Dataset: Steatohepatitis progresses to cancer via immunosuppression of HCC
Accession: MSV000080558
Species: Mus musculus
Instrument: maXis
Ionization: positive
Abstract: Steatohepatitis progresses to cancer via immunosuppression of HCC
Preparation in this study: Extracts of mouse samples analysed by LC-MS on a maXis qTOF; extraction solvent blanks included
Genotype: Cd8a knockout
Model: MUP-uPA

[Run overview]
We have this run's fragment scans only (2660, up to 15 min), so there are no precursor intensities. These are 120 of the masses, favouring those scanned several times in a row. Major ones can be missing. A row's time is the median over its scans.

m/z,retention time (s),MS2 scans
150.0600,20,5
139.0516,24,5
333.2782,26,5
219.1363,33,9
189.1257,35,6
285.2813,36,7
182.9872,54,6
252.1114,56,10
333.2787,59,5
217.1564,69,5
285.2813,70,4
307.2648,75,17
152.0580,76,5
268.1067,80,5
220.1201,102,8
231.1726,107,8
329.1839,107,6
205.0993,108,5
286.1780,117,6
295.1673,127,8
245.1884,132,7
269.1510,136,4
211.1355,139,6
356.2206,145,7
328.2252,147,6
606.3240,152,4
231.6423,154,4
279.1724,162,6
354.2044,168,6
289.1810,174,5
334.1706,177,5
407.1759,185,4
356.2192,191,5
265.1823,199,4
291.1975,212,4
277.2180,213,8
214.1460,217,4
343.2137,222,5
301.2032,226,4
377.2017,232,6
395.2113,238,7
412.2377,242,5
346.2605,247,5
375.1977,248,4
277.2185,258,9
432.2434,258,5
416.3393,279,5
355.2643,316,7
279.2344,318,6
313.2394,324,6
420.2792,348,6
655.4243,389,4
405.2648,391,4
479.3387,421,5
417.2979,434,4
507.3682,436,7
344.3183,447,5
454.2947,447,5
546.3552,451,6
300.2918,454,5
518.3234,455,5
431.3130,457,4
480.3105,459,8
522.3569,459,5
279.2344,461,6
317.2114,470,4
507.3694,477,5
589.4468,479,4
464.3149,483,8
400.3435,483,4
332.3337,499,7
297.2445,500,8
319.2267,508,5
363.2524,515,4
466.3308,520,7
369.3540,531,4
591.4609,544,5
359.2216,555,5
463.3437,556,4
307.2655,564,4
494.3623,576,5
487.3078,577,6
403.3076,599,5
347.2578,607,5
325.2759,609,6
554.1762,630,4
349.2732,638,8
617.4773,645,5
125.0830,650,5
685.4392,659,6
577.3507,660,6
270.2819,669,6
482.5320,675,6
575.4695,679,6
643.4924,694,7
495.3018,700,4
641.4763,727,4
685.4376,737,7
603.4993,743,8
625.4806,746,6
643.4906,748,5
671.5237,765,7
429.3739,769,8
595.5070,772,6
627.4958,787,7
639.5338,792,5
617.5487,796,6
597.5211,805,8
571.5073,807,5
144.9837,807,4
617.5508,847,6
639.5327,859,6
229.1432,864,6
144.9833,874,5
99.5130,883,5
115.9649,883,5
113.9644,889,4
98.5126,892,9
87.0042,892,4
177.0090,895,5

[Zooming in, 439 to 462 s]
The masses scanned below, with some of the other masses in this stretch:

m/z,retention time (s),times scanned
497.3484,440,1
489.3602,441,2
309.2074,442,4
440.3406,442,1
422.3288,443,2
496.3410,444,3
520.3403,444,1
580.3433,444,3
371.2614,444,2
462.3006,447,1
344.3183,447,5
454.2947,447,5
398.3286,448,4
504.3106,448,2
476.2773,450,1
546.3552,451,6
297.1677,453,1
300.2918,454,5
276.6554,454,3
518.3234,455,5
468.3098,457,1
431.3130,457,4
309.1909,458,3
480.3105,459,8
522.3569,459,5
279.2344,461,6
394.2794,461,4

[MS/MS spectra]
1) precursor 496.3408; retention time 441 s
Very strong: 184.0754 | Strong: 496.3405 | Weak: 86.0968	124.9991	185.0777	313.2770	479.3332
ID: Ion formula C24H51NO7P+; adduct and structure open. Estimated probability 0.99.
Peaks:
496.3405 C24H51NO7P+ precursor
184.0754 C12H10NO+

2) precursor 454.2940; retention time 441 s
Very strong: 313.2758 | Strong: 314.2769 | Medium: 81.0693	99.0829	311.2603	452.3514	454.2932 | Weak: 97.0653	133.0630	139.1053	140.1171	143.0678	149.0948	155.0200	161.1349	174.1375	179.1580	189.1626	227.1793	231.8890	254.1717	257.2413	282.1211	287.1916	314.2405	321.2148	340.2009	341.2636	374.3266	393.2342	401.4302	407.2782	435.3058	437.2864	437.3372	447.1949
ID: Level 3: LPE 16:0 | C21H44NO7P | [M+H]+.
Peaks:
454.2932 C21H45NO7P+ precursor
313.2758 C19H37O3+
311.2603 C19H35O3+
133.0630 C9H9O+
97.0653 C6H9O+
81.0693 C6H9+

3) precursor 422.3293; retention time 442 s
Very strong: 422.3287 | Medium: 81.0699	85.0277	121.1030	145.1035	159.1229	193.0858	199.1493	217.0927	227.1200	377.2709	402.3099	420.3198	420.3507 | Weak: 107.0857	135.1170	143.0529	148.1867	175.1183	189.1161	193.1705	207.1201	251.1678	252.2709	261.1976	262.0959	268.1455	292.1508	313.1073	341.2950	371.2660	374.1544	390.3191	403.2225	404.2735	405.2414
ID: Tentative composition C25H44NO4+. This scan alone may not settle the call.

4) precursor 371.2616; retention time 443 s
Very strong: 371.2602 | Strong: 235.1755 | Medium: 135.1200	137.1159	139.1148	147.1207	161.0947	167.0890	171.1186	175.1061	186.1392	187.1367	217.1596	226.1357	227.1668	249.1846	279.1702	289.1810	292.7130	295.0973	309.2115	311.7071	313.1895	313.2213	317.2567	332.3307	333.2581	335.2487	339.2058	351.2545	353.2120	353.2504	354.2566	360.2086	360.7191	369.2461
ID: Tentative composition C24H35O3+. This scan alone may not settle the call.

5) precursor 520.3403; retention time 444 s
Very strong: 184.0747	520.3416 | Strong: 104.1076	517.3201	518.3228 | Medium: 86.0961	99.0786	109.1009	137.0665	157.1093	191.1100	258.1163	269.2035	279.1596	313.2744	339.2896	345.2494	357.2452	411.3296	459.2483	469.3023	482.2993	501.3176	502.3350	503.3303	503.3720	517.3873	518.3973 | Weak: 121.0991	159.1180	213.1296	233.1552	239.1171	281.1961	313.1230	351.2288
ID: Lipid: LPC 18:2 (C26H50NO7P, [M+H]+).
Peaks:
520.3416 C26H51NO7P+ precursor
357.2452 C23H33O3+
351.2288 C17H36O5P+
339.2896 C21H39O3+
313.2744 C19H37O3+
279.1596 C16H23O4+
233.1552 C15H21O2+
159.1180 C12H15+
109.1009 C8H13+
104.1076 C5H14NO+
86.0961 C5H12N+

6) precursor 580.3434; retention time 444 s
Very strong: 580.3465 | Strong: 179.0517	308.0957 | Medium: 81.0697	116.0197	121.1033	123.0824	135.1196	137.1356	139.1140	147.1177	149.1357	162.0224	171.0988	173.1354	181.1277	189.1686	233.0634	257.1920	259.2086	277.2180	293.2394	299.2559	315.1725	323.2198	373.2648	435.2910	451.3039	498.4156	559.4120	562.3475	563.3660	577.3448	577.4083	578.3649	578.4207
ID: Likely formula C30H49N3O6S ([M+H]+, ion C30H50N3O6S+). Estimated probability 0.75.
Peaks:
580.3465 C30H50N3O6S+ precursor
373.2648 C23H37N2S+
308.0957 C15H18NO4S+
299.2559 C18H35O3+
259.2086 C15H31OS+
233.0634 C13H13O2S+
189.1686 C11H25S+
179.0517 C10H11OS+
173.1354 C10H21S+
162.0224 C5H8NO3S+
147.1177 C11H15+
81.0697 C6H9+
Ranked candidates for C30H49N3O6S [M+H]+:
CC(C)=CCCC(C)=CCCC(C)=CCCC(C)=CCSCC(NC(=O)CCC(N)C(=O)O)C(=O)NCC(=O)O: 43%
CC(C)=CCCC(C)=CCCC(C)=CCCC(C)=CCNC(CCC(=O)NC(CS)C(=O)NCC(=O)O)C(=O)O: 8%
none of these: 49%

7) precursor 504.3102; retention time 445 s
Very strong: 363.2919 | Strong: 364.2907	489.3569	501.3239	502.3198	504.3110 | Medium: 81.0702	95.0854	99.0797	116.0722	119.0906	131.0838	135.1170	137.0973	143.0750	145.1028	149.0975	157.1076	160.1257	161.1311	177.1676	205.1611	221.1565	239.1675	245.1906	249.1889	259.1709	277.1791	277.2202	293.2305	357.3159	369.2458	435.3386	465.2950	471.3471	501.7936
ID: LPE 20:3, C25H46NO7P, [M+H]+; lysophosphatidylethanolamine by its class-specific fragments.
Peaks:
504.3110 C25H47NO7P+ precursor
465.2950 C23H46O7P+ loss of C2HN
369.2458 C24H33O3+
363.2919 C23H39O3+
277.1791 C17H25O3+
259.1709 C17H23O2+
245.1906 C17H25O+
161.1311 C12H17+
149.0975 C10H13O+
145.1028 C11H13+
137.0973 C9H13O+
135.1170 C10H15+
131.0838 C10H11+
116.0722 C5H10NO2+
99.0797 C6H11O+
95.0854 C7H11+
81.0702 C6H9+

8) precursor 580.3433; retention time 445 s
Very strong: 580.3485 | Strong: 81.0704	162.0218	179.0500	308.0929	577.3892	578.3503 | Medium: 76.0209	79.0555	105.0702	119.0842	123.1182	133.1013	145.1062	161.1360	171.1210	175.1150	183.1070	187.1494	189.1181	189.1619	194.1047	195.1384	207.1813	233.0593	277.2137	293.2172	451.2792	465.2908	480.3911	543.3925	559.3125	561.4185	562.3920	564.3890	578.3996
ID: Fragments with one fitting formula: 133.1013 C10H13+, 123.1182 C9H15+, 105.0702 C8H9+, 81.0704 C6H9+, 79.0555 C6H7+. Formula: undetermined. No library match.

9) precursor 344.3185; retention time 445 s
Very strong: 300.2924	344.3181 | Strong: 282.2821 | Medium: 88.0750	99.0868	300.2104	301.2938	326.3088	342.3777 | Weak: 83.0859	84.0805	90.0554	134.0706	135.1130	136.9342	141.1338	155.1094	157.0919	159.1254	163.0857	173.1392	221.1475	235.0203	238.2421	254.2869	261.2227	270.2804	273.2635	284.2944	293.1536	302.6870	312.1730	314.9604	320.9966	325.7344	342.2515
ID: Tentative composition C20H42NO3+. Estimated probability 0.86.
Peaks:
344.3181 C20H42NO3+ precursor
300.2924 C18H38NO2+ loss of C2H4O
284.2944 C18H38NO+ loss of C2H4O2
270.2804 C17H36NO+ loss of C3H6O2
90.0554 C3H8NO2+
88.0750 C4H10NO+
84.0805 C5H10N+
83.0859 C6H11+

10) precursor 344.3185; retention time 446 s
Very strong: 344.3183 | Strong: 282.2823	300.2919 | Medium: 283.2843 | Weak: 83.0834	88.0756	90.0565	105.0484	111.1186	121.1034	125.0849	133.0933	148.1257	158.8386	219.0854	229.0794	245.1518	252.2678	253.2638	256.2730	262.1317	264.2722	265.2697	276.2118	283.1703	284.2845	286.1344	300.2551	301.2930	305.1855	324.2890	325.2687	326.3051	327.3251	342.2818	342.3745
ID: Ion formula C20H42NO3+; adduct and structure open. This scan alone may not settle the call.

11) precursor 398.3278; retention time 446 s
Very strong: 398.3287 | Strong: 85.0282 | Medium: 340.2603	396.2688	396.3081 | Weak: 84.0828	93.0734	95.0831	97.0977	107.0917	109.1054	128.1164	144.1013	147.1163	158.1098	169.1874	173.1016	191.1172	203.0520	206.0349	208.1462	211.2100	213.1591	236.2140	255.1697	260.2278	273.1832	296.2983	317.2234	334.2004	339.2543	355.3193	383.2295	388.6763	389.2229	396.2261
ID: Lipid: CAR 16:1 (C23H43NO4, [M+H]+). Double-bond position and branching are not determined.
Peaks:
398.3287 C23H44NO4+ precursor
355.3193 C22H43O3+ loss of HNCO
339.2543 C20H35O4+ loss of C3H9N
147.1163 C11H15+
144.1013 C7H14NO2+
85.0282 C4H5O2+

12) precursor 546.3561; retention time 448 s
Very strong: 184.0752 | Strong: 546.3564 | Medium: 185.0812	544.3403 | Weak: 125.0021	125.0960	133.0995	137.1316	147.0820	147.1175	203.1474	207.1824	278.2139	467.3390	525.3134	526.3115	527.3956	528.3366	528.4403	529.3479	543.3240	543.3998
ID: Likely formula C28H52NO7P ([M+H]+, ion C28H53NO7P+). Estimated probability 0.92.
Peaks:
546.3564 C28H53NO7P+ precursor
184.0752 C12H10NO+

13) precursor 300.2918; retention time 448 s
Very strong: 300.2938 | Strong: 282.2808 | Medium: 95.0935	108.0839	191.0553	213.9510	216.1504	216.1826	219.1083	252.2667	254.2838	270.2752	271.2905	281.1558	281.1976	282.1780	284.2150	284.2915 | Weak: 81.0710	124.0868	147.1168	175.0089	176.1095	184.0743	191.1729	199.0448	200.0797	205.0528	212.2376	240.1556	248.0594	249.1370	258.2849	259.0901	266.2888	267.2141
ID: Precursor loses H2O to 282.2808, CH2O2 to 254.2838. Fragments with one fitting formula: 81.0710 C6H9+. Formula: undetermined. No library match.

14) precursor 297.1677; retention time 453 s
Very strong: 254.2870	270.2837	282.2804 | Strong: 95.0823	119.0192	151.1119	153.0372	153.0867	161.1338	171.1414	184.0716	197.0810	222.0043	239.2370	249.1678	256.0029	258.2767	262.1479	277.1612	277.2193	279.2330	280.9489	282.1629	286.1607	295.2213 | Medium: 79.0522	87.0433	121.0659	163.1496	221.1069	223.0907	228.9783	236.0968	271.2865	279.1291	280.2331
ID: Precursor loses HF to 277.1612, C6H10O4 to 151.1119. Fragments with one fitting formula: 163.1496 C12H19+, 87.0433 C4H7O2+. Formula: undetermined. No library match.

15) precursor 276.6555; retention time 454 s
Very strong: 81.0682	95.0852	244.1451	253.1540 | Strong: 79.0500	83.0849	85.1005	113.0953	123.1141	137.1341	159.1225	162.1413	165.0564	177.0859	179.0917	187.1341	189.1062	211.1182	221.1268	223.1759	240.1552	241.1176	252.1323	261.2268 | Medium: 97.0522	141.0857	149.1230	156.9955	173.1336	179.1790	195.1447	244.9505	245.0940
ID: Formula: undetermined. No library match.

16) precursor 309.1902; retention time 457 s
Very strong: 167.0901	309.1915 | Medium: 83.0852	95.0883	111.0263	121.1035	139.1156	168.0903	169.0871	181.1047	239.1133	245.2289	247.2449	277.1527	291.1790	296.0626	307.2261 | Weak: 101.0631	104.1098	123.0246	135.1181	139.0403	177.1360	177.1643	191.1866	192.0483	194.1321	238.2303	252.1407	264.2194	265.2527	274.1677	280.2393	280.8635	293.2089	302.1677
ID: Precursor loses H2O to 291.1790. Tentative formulas, best first: C14H29O7+ 0.72. The first would be C14H28O7 as [M+H]+. Assuming C14H29O7+: assigned ions: 291.1790 C14H27O6+, 239.1133 C9H19O7+, 169.0871 C9H13O3+, 167.0901 C6H15O5+, 83.0852 C6H11+. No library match.

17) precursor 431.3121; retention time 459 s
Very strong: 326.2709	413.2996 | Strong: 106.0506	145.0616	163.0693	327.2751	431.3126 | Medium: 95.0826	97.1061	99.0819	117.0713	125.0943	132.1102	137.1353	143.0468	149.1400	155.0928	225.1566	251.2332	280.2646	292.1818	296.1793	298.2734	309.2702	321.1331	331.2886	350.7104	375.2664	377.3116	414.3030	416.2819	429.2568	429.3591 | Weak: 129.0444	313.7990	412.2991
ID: Likely formula C22H42N2O6 ([M+H]+, ion C22H43N2O6+). Estimated probability 0.94.
Peaks:
431.3126 C22H43N2O6+ precursor
413.2996 C22H41N2O5+ loss of H2O
326.2709 C19H36NO3+
298.2734 C18H36NO2+
280.2646 C18H34NO+
145.0616 C5H9N2O3+
129.0444 C8H5N2+
125.0943 C8H13O+
117.0713 C9H9+
106.0506 C3H8NO3+
99.0819 C6H11O+
Ranked candidates for C22H42N2O6 [M+H]+:
N-3-hydroxy-13-methyl-hexadecanoyl glycyl-serine, CC(C)CCCCCCCCCCCC(O)CC(=O)NCC(=O)NC(CO)C(=O)O: 46%
CCCCCCCCCCCCCCC(O)CC(=O)NCC(=O)NC(CO)C(=O)O (in silico): 4%
none of these: 50%

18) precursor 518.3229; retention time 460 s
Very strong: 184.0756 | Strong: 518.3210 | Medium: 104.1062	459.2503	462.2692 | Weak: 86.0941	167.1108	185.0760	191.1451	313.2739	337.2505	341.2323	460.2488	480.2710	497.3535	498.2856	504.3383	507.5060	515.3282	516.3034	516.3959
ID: Ion formula C24H50NNaO7P+; adduct and structure open. Estimated probability 1.00.
Peaks:
518.3210 C24H50NNaO7P+ precursor
459.2503 C21H41NaO7P+ loss of C3H9N
184.0756 C12H10NO+
104.1062 C5H14NO+

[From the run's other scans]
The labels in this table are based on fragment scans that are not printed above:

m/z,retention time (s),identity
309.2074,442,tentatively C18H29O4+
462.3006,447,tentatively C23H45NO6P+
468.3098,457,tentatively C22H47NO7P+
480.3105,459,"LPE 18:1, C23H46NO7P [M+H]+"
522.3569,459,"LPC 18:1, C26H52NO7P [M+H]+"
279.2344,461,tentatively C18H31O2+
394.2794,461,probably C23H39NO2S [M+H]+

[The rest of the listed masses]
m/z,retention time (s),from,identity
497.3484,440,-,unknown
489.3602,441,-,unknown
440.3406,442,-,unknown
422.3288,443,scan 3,tentatively C25H44NO4+
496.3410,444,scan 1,C24H51NO7P+
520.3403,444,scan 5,"LPC 18:2, C26H50NO7P [M+H]+"
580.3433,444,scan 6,probably C30H49N3O6S [M+H]+
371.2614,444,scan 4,tentatively C24H35O3+
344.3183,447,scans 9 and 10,tentatively C20H42NO3+
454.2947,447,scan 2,"LPE 16:0, C21H44NO7P [M+H]+"
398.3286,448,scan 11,"CAR 16:1, C23H43NO4 [M+H]+"
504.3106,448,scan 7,"LPE 20:3, C25H46NO7P [M+H]+"
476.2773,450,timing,probably [M+Na]+ of the molecule that gives 454.2947 (LPE 16:0)
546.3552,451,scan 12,probably C28H52NO7P [M+H]+
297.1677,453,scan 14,unknown
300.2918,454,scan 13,unknown
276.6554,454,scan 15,unknown
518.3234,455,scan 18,C24H50NNaO7P+
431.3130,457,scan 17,probably C22H42N2O6 [M+H]+
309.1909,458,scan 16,unknown

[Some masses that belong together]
- At 447 s, 2 masses probably come from one molecule, LPE 16:0 (C21H44NO7P): 454.2947 [M+H]+ and 476.2773 [M+Na]+.